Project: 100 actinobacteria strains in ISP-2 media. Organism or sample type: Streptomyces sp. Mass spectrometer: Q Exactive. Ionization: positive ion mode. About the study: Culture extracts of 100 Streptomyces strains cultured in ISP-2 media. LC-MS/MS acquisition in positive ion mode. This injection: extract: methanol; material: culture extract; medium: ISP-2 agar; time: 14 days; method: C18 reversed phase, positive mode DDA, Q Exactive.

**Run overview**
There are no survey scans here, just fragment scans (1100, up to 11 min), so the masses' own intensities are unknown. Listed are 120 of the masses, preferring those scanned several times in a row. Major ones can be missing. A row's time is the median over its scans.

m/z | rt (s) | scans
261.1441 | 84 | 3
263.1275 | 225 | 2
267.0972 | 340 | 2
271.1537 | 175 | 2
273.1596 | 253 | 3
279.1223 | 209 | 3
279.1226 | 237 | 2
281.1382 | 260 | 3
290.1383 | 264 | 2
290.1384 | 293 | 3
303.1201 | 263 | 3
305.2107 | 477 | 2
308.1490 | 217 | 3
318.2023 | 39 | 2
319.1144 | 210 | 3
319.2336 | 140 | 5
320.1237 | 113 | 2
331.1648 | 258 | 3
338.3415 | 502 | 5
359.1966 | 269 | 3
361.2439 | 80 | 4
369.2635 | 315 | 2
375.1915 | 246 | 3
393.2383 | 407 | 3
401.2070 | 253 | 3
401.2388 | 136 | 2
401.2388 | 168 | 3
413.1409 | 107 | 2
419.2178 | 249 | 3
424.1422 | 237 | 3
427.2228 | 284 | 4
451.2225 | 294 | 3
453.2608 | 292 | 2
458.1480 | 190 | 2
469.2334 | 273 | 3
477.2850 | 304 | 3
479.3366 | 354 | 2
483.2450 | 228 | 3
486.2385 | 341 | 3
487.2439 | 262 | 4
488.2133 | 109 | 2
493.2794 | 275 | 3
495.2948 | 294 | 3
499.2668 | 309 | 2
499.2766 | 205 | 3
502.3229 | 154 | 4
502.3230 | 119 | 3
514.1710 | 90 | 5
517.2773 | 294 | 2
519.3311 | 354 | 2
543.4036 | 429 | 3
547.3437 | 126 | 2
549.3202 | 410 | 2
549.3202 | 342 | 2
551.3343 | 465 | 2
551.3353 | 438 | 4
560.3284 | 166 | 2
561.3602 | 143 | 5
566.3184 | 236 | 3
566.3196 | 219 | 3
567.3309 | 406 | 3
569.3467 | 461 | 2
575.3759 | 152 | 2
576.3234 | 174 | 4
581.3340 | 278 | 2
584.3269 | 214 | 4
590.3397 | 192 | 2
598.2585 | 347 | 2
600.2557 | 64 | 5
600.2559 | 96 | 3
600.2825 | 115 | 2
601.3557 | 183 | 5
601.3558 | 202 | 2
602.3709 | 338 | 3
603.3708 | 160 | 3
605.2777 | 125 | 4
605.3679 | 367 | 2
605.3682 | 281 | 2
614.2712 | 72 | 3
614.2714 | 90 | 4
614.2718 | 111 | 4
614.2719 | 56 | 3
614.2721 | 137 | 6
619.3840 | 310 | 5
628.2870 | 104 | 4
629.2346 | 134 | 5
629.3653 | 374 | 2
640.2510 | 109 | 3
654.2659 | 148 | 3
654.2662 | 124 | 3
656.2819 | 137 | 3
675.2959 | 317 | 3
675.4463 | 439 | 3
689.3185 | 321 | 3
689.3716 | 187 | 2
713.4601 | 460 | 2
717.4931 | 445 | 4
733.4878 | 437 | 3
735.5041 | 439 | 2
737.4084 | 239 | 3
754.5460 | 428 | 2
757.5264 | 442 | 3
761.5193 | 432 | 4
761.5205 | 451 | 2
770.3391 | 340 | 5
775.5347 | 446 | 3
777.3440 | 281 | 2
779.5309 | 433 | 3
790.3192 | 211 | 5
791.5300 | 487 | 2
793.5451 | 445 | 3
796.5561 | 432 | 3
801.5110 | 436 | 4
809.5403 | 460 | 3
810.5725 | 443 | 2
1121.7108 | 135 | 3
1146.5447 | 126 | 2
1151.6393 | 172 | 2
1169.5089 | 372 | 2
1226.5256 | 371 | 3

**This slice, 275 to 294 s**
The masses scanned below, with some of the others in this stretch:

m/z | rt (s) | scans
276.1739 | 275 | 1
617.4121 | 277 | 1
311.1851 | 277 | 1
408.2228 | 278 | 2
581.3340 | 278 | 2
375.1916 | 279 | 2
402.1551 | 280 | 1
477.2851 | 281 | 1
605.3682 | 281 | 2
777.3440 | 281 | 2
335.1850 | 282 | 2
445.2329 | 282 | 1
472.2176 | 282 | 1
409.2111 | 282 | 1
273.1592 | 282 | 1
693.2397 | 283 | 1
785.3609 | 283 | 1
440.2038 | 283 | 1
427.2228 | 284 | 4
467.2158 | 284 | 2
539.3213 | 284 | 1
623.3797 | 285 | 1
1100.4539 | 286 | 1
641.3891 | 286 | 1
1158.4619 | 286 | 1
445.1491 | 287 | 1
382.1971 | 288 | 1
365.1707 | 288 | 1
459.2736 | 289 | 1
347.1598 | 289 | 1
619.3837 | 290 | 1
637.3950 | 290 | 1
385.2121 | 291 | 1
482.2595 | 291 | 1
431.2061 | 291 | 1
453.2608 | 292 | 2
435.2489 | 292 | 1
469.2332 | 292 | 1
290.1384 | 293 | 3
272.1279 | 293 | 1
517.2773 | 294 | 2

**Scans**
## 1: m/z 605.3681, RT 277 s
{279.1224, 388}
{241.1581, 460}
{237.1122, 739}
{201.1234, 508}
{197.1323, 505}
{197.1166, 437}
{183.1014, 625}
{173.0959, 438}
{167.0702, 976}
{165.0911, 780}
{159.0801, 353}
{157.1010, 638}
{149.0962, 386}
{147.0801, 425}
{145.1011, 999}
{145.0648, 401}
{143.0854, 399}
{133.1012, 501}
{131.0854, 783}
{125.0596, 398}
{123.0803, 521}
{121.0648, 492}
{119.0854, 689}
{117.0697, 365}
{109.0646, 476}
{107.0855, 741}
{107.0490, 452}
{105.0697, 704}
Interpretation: Ion formula probably C34H53O9+.
Annotated peaks: 105.0697: C8H9+; 107.0490: C7H7O+; 107.0855: C8H11+; 109.0646: C7H9O+; 117.0697: C9H9+; 119.0854: C9H11+; 121.0648: C8H9O+; 125.0596: C7H9O2+; 131.0854: C10H11+; 133.1012: C10H13+; 143.0854: C11H11+; 145.0648: C10H9O+; 145.1011: C11H13+; 147.0801: C10H11O+; 149.0962: C10H13O+; 157.1010: C12H13+; 159.0801: C11H11O+; 165.0911: C10H13O2+; 167.0702: C9H11O3+; 173.0959: C12H13O+; 183.1014: C10H15O3+; 197.1166: C11H17O3+; 197.1323: C15H17+; 237.1122: C13H17O4+; 241.1581: C17H21O+; 279.1224: C15H19O5+

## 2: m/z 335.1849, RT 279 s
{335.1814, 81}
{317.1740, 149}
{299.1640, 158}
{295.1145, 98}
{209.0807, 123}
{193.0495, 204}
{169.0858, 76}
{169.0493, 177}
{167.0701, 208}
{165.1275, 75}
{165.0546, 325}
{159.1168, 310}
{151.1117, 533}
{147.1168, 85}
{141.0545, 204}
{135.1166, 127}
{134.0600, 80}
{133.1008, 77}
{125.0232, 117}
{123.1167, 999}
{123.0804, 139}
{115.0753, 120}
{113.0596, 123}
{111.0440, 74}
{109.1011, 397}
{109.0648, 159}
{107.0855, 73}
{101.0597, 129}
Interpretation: Ion formula C19H27O5+; adduct and structure open.
Annotated peaks: 101.0597: C5H9O2+; 107.0855: C8H11+; 109.0648: C7H9O+; 109.1011: C8H13+; 111.0440: C6H7O2+; 113.0596: C6H9O2+; 115.0753: C6H11O2+; 123.1167: C9H15+; 125.0232: C6H5O3+; 133.1008: C10H13+; 135.1166: C10H15+; 141.0545: C7H9O3+ (C12H18O2 lost); 147.1168: C11H15+ (C8H12O5 lost); 151.1117: C10H15O+ (C9H12O4 lost); 159.1168: C12H15+ (C7H12O5 lost); 165.0546: C9H9O3+ (C10H18O2 lost); 165.1275: C11H17O+ (C8H10O4 lost); 167.0701: C9H11O3+ (C10H16O2 lost); 169.0493: C8H9O4+ (C11H18O lost); 169.0858: C9H13O3+ (C10H14O2 lost); 193.0495: C10H9O4+ (C9H18O lost); 209.0807: C11H13O4+ (C8H14O lost); 299.1640: C19H23O3+ (2 H2O lost); 317.1740: C19H25O4+ (H2O lost); 335.1814: C19H27O5+ precursor

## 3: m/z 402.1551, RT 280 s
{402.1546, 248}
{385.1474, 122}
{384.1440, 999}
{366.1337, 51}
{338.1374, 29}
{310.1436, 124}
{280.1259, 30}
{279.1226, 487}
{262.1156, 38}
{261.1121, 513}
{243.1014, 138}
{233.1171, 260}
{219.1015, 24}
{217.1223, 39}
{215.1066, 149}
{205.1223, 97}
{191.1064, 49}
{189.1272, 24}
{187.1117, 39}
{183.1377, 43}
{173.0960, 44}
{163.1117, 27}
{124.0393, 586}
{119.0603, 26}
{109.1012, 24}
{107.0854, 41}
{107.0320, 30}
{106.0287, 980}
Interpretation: Level 4: C21H23NO7 | [M+H]+.
Annotated peaks: 106.0287: C6H4NO+; 107.0854: C8H11+; 124.0393: C6H6NO2+; 173.0960: C12H13O+; 183.1377: C11H19O2+; 191.1064: C12H15O2+; 205.1223: C13H17O2+ (C8H7NO5 lost); 215.1066: C14H15O2+ (C7H9NO5 lost); 233.1171: C14H17O3+ (C7H7NO4 lost); 243.1014: C15H15O3+ (C6H9NO4 lost); 261.1121: C15H17O4+ (C6H7NO3 lost); 279.1226: C15H19O5+ (C6H5NO2 lost); 310.1436: C19H20NO3+ (C2H4O4 lost); 366.1337: C21H20NO5+ (2 H2O lost); 384.1440: C21H22NO6+ (H2O lost); 402.1546: C21H24NO7+ precursor

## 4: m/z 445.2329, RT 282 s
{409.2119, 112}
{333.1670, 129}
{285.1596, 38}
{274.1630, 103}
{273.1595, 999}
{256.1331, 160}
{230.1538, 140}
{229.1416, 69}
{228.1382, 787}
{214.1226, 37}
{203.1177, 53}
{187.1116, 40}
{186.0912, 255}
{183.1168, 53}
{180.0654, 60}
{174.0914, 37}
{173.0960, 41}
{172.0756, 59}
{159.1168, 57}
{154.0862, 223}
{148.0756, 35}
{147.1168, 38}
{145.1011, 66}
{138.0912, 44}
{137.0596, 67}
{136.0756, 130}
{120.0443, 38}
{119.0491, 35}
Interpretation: Ion formula probably C24H33N2O6+. This ion alone may not settle the call.
Annotated peaks: 136.0756: C8H10NO+; 137.0596: C8H9O2+; 138.0912: C8H12NO+; 145.1011: C11H13+; 154.0862: C8H12NO2+; 159.1168: C12H15+; 172.0756: C11H10NO+; 173.0960: C12H13O+; 180.0654: C9H10NO3+; 183.1168: C14H15+; 186.0912: C12H12NO+; 203.1177: C12H15N2O+; 228.1382: C15H18NO+; 230.1538: C15H20NO+; 256.1331: C16H18NO2+ (C8H15NO4 lost); 273.1595: C16H21N2O2+ (C8H12O4 lost); 409.2119: C24H29N2O4+ (2 H2O lost)

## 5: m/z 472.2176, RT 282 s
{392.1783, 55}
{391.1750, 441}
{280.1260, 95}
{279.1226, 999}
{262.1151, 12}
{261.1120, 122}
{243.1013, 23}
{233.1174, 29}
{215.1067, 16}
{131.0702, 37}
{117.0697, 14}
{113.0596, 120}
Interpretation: Likely formula C22H30O10 ([M+NH4]+, ion C22H34NO10+). Class: Prenol lipids.
Annotated peaks: 113.0596: C6H9O2+; 261.1120: C15H17O4+; 279.1226: C15H19O5+ (C7H15NO5 lost); 391.1750: C21H27O7+

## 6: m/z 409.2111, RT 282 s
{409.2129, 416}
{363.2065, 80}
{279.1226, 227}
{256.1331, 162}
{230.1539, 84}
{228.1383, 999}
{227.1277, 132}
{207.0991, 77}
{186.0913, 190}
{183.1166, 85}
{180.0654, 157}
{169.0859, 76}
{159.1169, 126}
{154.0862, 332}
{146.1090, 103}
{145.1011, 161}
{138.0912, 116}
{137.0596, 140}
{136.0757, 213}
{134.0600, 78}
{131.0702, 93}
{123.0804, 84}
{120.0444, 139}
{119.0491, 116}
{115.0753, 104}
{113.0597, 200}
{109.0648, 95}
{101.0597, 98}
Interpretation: Ion formula probably C24H29N2O4+.
Annotated peaks: 101.0597: C5H9O2+; 109.0648: C7H9O+; 113.0597: C6H9O2+; 115.0753: C6H11O2+; 119.0491: C8H7O+; 120.0444: C7H6NO+; 131.0702: C6H11O3+; 134.0600: C8H8NO+; 136.0757: C8H10NO+; 137.0596: C8H9O2+; 138.0912: C8H12NO+; 145.1011: C11H13+; 146.1090: C11H14+•; 154.0862: C8H12NO2+; 159.1169: C12H15+; 169.0859: C9H13O3+; 180.0654: C9H10NO3+; 183.1166: C14H15+; 186.0913: C12H12NO+; 227.1277: C12H19O4+ (C12H10N2 lost); 228.1383: C15H18NO+ (C9H11NO3 lost); 230.1539: C15H20NO+ (C9H9NO3 lost); 256.1331: C16H18NO2+ (C8H11NO2 lost); 363.2065: C23H27N2O2+ (CH2O2 lost); 409.2129: C24H29N2O4+ precursor

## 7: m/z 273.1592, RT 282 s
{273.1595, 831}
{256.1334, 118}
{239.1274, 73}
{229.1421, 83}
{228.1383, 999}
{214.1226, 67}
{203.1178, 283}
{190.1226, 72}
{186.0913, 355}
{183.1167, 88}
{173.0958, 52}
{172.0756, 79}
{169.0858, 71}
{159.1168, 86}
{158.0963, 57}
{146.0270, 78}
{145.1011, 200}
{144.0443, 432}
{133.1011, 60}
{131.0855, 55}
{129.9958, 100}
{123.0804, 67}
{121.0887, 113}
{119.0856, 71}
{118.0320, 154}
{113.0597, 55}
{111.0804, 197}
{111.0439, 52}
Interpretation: Ion formula C16H21N2O2+; adduct and structure open. Class: Fatty Acyls.
Annotated peaks: 111.0439: C6H7O2+ (C10H14N2 lost); 111.0804: C7H11O+ (C9H10N2O lost); 113.0597: C6H9O2+ (C10H12N2 lost); 119.0856: C9H11+ (C7H10N2O2 lost); 121.0887: C8H11N+•; 131.0855: C10H11+ (C6H10N2O2 lost); 133.1011: C10H13+ (C6H8N2O2 lost); 144.0443: C9H6NO+ (C7H15NO lost); 145.1011: C11H13+ (C5H8N2O2 lost); 158.0963: C11H12N+ (C5H9NO2 lost); 159.1168: C12H15+ (C4H6N2O2 lost); 172.0756: C11H10NO+ (C5H11NO lost); 173.0958: C12H13O+ (C4H8N2O lost); 183.1167: C14H15+ (C2H6N2O2 lost); 186.0913: C12H12NO+ (C4H9NO lost); 190.1226: C12H16NO+ (C4H5NO lost); 203.1178: C12H15N2O+ (C4H6O lost); 214.1226: C14H16NO+ (C2H5NO lost); 228.1383: C15H18NO+ (CH3NO lost); 256.1334: C16H18NO2+ (NH3 lost); 273.1595: C16H21N2O2+ precursor

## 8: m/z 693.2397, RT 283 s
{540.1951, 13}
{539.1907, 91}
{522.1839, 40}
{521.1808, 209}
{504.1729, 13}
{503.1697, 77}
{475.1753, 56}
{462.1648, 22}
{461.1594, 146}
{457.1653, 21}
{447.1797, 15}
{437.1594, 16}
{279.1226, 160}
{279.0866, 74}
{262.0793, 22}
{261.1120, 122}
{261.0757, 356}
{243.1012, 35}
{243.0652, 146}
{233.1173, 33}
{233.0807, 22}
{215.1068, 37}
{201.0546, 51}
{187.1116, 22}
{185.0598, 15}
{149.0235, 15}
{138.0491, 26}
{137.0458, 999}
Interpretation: Fragments with one fitting formula: 137.0458 C5H5N4O+. Ranked ion formulas (unconfirmed): C34H37N4O12+ 0.13.

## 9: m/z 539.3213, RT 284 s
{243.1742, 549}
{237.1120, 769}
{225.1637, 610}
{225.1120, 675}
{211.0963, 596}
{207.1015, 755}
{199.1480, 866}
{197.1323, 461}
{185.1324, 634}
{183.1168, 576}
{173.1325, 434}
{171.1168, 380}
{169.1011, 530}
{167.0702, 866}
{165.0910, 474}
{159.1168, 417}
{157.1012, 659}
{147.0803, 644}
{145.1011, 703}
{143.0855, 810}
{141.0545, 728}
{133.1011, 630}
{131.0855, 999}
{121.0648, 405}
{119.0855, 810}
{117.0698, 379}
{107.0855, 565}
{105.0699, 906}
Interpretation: Ion formula probably C29H47O9+.
Annotated peaks: 105.0699: C8H9+; 107.0855: C8H11+; 117.0698: C9H9+; 119.0855: C9H11+; 121.0648: C8H9O+; 131.0855: C10H11+; 133.1011: C10H13+; 141.0545: C7H9O3+; 143.0855: C11H11+; 145.1011: C11H13+; 147.0803: C10H11O+; 157.1012: C12H13+; 159.1168: C12H15+; 165.0910: C10H13O2+; 167.0702: C9H11O3+; 169.1011: C13H13+; 171.1168: C13H15+; 173.1325: C13H17+; 183.1168: C14H15+; 185.1324: C14H17+; 197.1323: C15H17+; 199.1480: C15H19+; 207.1015: C12H15O3+; 211.0963: C11H15O4+; 225.1120: C12H17O4+; 225.1637: C17H21+; 237.1120: C13H17O4+; 243.1742: C17H23O+

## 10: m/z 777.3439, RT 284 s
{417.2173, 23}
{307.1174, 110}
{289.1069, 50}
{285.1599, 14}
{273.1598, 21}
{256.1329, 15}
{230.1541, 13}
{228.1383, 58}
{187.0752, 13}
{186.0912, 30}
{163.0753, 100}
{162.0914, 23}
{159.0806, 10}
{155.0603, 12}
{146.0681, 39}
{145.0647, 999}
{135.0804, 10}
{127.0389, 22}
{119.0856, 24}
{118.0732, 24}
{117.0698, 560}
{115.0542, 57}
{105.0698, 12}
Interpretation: Fragments with one fitting formula: 117.0698 C9H9+, 115.0542 C9H7+.

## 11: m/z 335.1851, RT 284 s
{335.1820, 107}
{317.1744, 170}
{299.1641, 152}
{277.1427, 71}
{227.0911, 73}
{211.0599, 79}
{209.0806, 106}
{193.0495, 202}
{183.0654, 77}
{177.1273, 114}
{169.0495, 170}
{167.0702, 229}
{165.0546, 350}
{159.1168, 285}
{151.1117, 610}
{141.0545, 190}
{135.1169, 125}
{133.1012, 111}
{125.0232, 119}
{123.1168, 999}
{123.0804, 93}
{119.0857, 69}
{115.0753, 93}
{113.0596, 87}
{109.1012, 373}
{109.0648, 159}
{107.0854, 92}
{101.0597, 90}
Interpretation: Ion formula C19H27O5+; adduct and structure open.
Annotated peaks: 101.0597: C5H9O2+; 107.0854: C8H11+; 109.0648: C7H9O+; 109.1012: C8H13+; 113.0596: C6H9O2+; 115.0753: C6H11O2+; 119.0857: C9H11+; 123.1168: C9H15+; 125.0232: C6H5O3+; 133.1012: C10H13+; 135.1169: C10H15+; 141.0545: C7H9O3+ (C12H18O2 lost); 151.1117: C10H15O+ (C9H12O4 lost); 159.1168: C12H15+ (C7H12O5 lost); 165.0546: C9H9O3+ (C10H18O2 lost); 167.0702: C9H11O3+ (C10H16O2 lost); 169.0495: C8H9O4+ (C11H18O lost); 177.1273: C12H17O+ (C7H10O4 lost); 183.0654: C9H11O4+ (C10H16O lost); 193.0495: C10H9O4+ (C9H18O lost); 209.0806: C11H13O4+ (C8H14O lost); 211.0599: C10H11O5+ (C9H16 lost); 227.0911: C11H15O5+ (C8H12 lost); 277.1427: C16H21O4+ (C3H6O lost); 299.1641: C19H23O3+ (2 H2O lost); 317.1744: C19H25O4+ (H2O lost); 335.1820: C19H27O5+ precursor

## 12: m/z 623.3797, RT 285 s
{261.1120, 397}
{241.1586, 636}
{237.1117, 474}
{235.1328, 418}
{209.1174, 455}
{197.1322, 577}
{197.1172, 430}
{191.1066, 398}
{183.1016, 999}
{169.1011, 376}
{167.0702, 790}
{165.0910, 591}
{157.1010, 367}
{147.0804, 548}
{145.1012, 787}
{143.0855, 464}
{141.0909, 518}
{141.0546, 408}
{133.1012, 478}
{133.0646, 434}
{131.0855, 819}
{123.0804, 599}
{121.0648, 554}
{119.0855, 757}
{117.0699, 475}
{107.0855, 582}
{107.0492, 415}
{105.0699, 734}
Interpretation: Ion formula probably C34H55O10+. This ion alone may not settle the call.
Annotated peaks: 105.0699: C8H9+; 107.0492: C7H7O+; 107.0855: C8H11+; 117.0699: C9H9+; 119.0855: C9H11+; 121.0648: C8H9O+; 131.0855: C10H11+; 133.0646: C9H9O+; 133.1012: C10H13+; 141.0546: C7H9O3+; 141.0909: C8H13O2+; 143.0855: C11H11+; 145.1012: C11H13+; 147.0804: C10H11O+; 157.1010: C12H13+; 165.0910: C10H13O2+; 167.0702: C9H11O3+; 169.1011: C13H13+; 183.1016: C10H15O3+; 191.1066: C12H15O2+; 197.1172: C11H17O3+; 197.1322: C15H17+; 209.1174: C12H17O3+; 235.1328: C14H19O3+; 237.1117: C13H17O4+; 241.1586: C17H21O+; 261.1120: C15H17O4+

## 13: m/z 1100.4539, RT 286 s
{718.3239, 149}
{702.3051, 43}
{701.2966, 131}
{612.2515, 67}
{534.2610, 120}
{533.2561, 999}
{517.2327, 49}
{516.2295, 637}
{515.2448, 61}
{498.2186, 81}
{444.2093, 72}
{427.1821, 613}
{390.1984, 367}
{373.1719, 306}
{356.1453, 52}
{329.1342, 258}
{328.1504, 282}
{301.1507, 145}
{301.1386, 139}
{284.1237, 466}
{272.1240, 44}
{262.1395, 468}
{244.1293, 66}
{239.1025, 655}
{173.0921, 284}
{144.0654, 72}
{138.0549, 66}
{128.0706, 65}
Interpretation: Fragments with one fitting formula: 173.0921 C7H13N2O3+, 144.0654 C6H10NO3+, 138.0549 C7H8NO2+, 128.0706 C6H10NO2+.

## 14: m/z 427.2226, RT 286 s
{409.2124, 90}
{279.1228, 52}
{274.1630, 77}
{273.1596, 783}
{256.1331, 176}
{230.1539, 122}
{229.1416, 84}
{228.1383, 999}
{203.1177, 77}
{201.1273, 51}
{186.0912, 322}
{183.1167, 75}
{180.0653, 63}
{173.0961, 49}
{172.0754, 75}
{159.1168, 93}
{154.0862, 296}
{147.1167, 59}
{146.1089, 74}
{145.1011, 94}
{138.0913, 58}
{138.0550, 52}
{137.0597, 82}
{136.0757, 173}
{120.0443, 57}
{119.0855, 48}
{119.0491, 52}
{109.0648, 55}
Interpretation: Likely formula C24H30N2O5 ([M+H]+, ion C24H31N2O5+).
Annotated peaks: 109.0648: C7H9O+; 119.0491: C8H7O+; 119.0855: C9H11+; 120.0443: C7H6NO+; 136.0757: C8H10NO+; 137.0597: C8H9O2+; 138.0550: C7H8NO2+; 138.0913: C8H12NO+; 145.1011: C11H13+; 147.1167: C11H15+; 154.0862: C8H12NO2+; 159.1168: C12H15+; 172.0754: C11H10NO+; 173.0961: C12H13O+; 180.0653: C9H10NO3+; 183.1167: C14H15+; 186.0912: C12H12NO+; 201.1273: C14H17O+; 203.1177: C12H15N2O+; 228.1383: C15H18NO+ (C9H13NO4 lost); 230.1539: C15H20NO+ (C9H11NO4 lost); 256.1331: C16H18NO2+ (C8H13NO3 lost); 273.1596: C16H21N2O2+ (C8H10O3 lost); 279.1228: C15H19O5+ (C9H12N2 lost); 409.2124: C24H29N2O4+ (H2O lost)

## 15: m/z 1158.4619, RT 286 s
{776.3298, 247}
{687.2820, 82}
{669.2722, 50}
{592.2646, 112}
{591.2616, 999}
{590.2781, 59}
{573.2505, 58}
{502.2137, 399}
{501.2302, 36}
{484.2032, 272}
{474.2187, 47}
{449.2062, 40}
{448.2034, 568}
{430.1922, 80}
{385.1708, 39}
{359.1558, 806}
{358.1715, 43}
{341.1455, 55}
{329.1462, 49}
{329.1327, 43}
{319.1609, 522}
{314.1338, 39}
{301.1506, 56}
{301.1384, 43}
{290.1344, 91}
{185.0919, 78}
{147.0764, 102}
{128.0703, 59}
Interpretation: Fragments with one fitting formula: 147.0764 C5H11N2O3+, 128.0703 C6H10NO2+.

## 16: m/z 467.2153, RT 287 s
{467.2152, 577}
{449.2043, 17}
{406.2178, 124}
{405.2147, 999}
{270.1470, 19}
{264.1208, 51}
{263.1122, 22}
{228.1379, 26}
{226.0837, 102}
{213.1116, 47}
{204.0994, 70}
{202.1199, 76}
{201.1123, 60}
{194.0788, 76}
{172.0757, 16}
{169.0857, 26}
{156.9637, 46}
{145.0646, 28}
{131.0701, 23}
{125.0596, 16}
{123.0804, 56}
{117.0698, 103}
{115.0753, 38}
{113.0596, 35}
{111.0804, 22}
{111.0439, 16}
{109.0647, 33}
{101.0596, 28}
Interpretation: Fragments with one fitting formula: 117.0698 C9H9+.

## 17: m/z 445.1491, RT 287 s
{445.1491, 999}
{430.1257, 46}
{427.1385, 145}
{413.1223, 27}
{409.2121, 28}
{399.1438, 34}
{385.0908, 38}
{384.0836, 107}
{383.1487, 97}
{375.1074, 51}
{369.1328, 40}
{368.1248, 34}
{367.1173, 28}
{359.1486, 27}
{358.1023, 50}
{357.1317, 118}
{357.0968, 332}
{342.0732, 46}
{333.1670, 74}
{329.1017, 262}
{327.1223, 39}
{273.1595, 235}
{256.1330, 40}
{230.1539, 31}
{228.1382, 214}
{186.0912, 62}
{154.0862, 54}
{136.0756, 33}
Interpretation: Likely formula C23H24O9 ([M+H]+, ion C23H25O9+).
Annotated peaks: 327.1223: C19H19O5+ (C4H6O4 lost); 329.1017: C18H17O6+ (C5H8O3 lost); 342.0732: C18H14O7+•; 357.0968: C19H17O7+ (C4H8O2 lost); 357.1317: C20H21O6+ (C3H4O3 lost); 359.1486: C20H23O6+ (C3H2O3 lost); 367.1173: C21H19O6+ (C2H6O3 lost); 368.1248: C21H20O6+•; 369.1328: C21H21O6+ (C2H4O3 lost); 375.1074: C19H19O8+ (C4H6O lost); 383.1487: C22H23O6+ (CH2O3 lost); 384.0836: C20H16O8+•; 385.0908: C20H17O8+ (C3H8O lost); 399.1438: C22H23O7+ (CH2O2 lost); 413.1223: C22H21O8+ (CH4O lost); 427.1385: C23H23O8+ (H2O lost); 430.1257: C22H22O9+•; 445.1491: C23H25O9+ precursor

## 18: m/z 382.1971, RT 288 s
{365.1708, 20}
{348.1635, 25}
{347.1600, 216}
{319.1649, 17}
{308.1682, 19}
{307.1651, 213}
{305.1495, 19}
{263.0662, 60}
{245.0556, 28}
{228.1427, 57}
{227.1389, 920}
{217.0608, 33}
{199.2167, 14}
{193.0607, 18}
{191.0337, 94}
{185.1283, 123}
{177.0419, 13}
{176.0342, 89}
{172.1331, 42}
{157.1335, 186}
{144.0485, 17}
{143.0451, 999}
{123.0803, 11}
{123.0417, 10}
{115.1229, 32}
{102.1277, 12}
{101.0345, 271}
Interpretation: Ion formula probably C18H28N3O6+.
Annotated peaks: 101.0345: C3H5N2O2+; 143.0451: C5H7N2O3+; 157.1335: C8H17N2O+; 172.1331: C9H18NO2+; 176.0342: C9H6NO3+; 185.1283: C9H17N2O2+ (C9H11NO4 lost); 191.0337: C10H7O4+ (C8H21N3O2 lost); 227.1389: C11H19N2O3+ (C7H9NO3 lost); 307.1651: C16H23N2O4+ (C2H5NO2 lost); 347.1600: C18H23N2O5+ (H2O + NH3 lost)

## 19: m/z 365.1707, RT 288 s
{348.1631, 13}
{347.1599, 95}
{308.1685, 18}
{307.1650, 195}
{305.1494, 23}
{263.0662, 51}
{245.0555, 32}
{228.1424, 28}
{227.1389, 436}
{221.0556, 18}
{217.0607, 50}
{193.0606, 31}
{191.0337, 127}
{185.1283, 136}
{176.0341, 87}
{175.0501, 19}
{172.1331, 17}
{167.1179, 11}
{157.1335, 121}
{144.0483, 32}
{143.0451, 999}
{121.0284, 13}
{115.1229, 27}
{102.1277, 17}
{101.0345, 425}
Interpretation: Ion formula probably C18H25N2O6+.
Annotated peaks: 101.0345: C3H5N2O2+; 143.0451: C5H7N2O3+; 157.1335: C8H17N2O+; 176.0341: C9H6NO3+ (C9H19NO3 lost); 185.1283: C9H17N2O2+ (C9H8O4 lost); 191.0337: C10H7O4+ (C8H18N2O2 lost); 217.0607: C11H9N2O3+ (C7H16O3 lost); 227.1389: C11H19N2O3+ (C7H6O3 lost); 263.0662: C12H11N2O5+ (C6H14O lost); 307.1650: C16H23N2O4+ (C2H2O2 lost); 347.1599: C18H23N2O5+ (H2O lost)

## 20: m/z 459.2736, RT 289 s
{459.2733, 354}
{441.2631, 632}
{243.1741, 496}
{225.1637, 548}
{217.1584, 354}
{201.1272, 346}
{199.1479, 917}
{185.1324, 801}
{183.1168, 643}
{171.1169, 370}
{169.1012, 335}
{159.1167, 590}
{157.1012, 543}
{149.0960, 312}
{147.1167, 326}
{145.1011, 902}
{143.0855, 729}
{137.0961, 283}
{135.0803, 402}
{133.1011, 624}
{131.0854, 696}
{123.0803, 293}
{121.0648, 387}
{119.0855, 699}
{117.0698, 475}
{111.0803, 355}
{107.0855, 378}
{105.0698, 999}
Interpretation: Ion formula C27H39O6+; adduct and structure open.
Annotated peaks: 105.0698: C8H9+; 107.0855: C8H11+; 111.0803: C7H11O+; 117.0698: C9H9+; 119.0855: C9H11+; 121.0648: C8H9O+; 131.0854: C10H11+; 133.1011: C10H13+; 135.0803: C9H11O+; 137.0961: C9H13O+; 143.0855: C11H11+; 145.1011: C11H13+; 147.1167: C11H15+; 149.0960: C10H13O+; 157.1012: C12H13+; 159.1167: C12H15+; 169.1012: C13H13+; 171.1169: C13H15+; 183.1168: C14H15+; 185.1324: C14H17+; 199.1479: C15H19+; 201.1272: C14H17O+; 217.1584: C15H21O+; 225.1637: C17H21+; 243.1741: C17H23O+; 441.2631: C27H37O5+ (H2O lost); 459.2733: C27H39O6+ precursor

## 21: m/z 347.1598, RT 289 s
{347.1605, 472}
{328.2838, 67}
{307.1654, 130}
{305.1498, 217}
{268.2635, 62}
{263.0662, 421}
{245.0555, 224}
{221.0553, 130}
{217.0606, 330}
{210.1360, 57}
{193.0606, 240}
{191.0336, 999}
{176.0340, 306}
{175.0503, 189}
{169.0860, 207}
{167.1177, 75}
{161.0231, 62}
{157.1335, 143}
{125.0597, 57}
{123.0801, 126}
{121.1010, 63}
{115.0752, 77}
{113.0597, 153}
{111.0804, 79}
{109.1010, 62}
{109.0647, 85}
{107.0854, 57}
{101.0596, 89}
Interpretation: Likely formula C18H22N2O5 ([M+H]+, ion C18H23N2O5+).
Annotated peaks: 101.0596: C5H9O2+; 107.0854: C8H11+; 109.0647: C7H9O+; 109.1010: C8H13+; 111.0804: C7H11O+; 113.0597: C6H9O2+; 115.0752: C6H11O2+; 121.1010: C9H13+; 125.0597: C7H9O2+; 157.1335: C8H17N2O+ (C10H6O4 lost); 161.0231: C9H5O3+ (C9H18N2O2 lost); 167.1177: C9H15N2O+ (C9H8O4 lost); 169.0860: C9H13O3+ (C9H10N2O2 lost); 175.0503: C9H7N2O2+ (C9H16O3 lost); 176.0340: C9H6NO3+ (C9H17NO2 lost); 191.0336: C10H7O4+ (C8H16N2O lost); 193.0606: C9H9N2O3+ (C9H14O2 lost); 217.0606: C11H9N2O3+ (C7H14O2 lost); 221.0553: C10H9N2O4+ (C8H14O lost); 245.0555: C12H9N2O4+ (C6H14O lost); 263.0662: C12H11N2O5+ (C6H12 lost); 305.1498: C16H21N2O4+ (C2H2O lost); 347.1605: C18H23N2O5+ precursor

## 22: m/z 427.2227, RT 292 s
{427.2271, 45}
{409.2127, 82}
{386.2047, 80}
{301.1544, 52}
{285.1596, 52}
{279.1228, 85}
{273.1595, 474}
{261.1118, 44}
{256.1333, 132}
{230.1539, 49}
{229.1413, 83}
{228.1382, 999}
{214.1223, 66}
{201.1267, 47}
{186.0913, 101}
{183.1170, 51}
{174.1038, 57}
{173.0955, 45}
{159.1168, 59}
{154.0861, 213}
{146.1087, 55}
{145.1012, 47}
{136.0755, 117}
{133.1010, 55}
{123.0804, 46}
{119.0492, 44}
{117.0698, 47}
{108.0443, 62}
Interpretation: Likely formula C24H30N2O5 ([M+H]+, ion C24H31N2O5+).
Annotated peaks: 108.0443: C6H6NO+; 117.0698: C9H9+; 119.0492: C8H7O+; 133.1010: C10H13+; 136.0755: C8H10NO+; 145.1012: C11H13+; 154.0861: C8H12NO2+; 159.1168: C12H15+; 173.0955: C12H13O+; 183.1170: C14H15+; 186.0913: C12H12NO+; 201.1267: C14H17O+; 214.1223: C14H16NO+; 228.1382: C15H18NO+ (C9H13NO4 lost); 230.1539: C15H20NO+ (C9H11NO4 lost); 256.1333: C16H18NO2+ (C8H13NO3 lost); 261.1118: C15H17O4+ (C9H14N2O lost); 273.1595: C16H21N2O2+ (C8H10O3 lost); 279.1228: C15H19O5+ (C9H12N2 lost); 285.1596: C17H21N2O2+ (C7H10O3 lost); 301.1544: C17H21N2O3+ (C7H10O2 lost); 409.2127: C24H29N2O4+ (H2O lost); 427.2271: C24H31N2O5+ precursor

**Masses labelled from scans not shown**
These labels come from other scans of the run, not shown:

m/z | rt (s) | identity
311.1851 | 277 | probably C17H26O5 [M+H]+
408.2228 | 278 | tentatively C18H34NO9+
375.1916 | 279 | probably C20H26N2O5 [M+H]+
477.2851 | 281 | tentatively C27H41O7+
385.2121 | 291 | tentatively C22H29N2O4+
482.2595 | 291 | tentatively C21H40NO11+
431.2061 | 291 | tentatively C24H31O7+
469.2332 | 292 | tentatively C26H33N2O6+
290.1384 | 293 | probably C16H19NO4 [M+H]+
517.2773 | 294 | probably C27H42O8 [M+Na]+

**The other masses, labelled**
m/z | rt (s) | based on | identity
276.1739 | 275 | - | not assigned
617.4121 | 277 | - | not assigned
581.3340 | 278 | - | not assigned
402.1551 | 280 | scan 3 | probably C21H23NO7 [M+H]+
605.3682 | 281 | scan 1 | tentatively C34H53O9+
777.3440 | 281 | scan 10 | not assigned
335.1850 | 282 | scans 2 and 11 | C19H27O5+
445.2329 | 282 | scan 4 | tentatively C24H33N2O6+
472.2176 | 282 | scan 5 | probably C22H30O10 [M+NH4]+
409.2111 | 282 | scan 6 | tentatively C24H29N2O4+
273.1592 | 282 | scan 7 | C16H21N2O2+
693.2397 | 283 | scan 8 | not assigned
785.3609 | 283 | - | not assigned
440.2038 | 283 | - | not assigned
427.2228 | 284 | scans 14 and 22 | probably C24H30N2O5 [M+H]+
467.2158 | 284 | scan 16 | not assigned
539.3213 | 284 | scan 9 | tentatively C29H47O9+
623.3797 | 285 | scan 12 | tentatively C34H55O10+
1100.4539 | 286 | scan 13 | not assigned
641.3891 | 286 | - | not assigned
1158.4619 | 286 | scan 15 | not assigned
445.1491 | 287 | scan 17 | probably C23H24O9 [M+H]+
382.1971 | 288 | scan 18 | tentatively C18H28N3O6+
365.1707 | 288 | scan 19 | tentatively C18H25N2O6+
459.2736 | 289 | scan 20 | C27H39O6+
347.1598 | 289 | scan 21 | probably C18H22N2O5 [M+H]+
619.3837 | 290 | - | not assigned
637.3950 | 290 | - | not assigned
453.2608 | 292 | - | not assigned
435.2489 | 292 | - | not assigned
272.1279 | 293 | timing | probably [M+H-H2O]+ of the molecule that gives 290.1384 (C16H19NO4)

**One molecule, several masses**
- At 293 s, 2 masses probably come from one molecule, C16H19NO4: 290.1384 [M+H]+ and 272.1279 [M+H-H2O]+.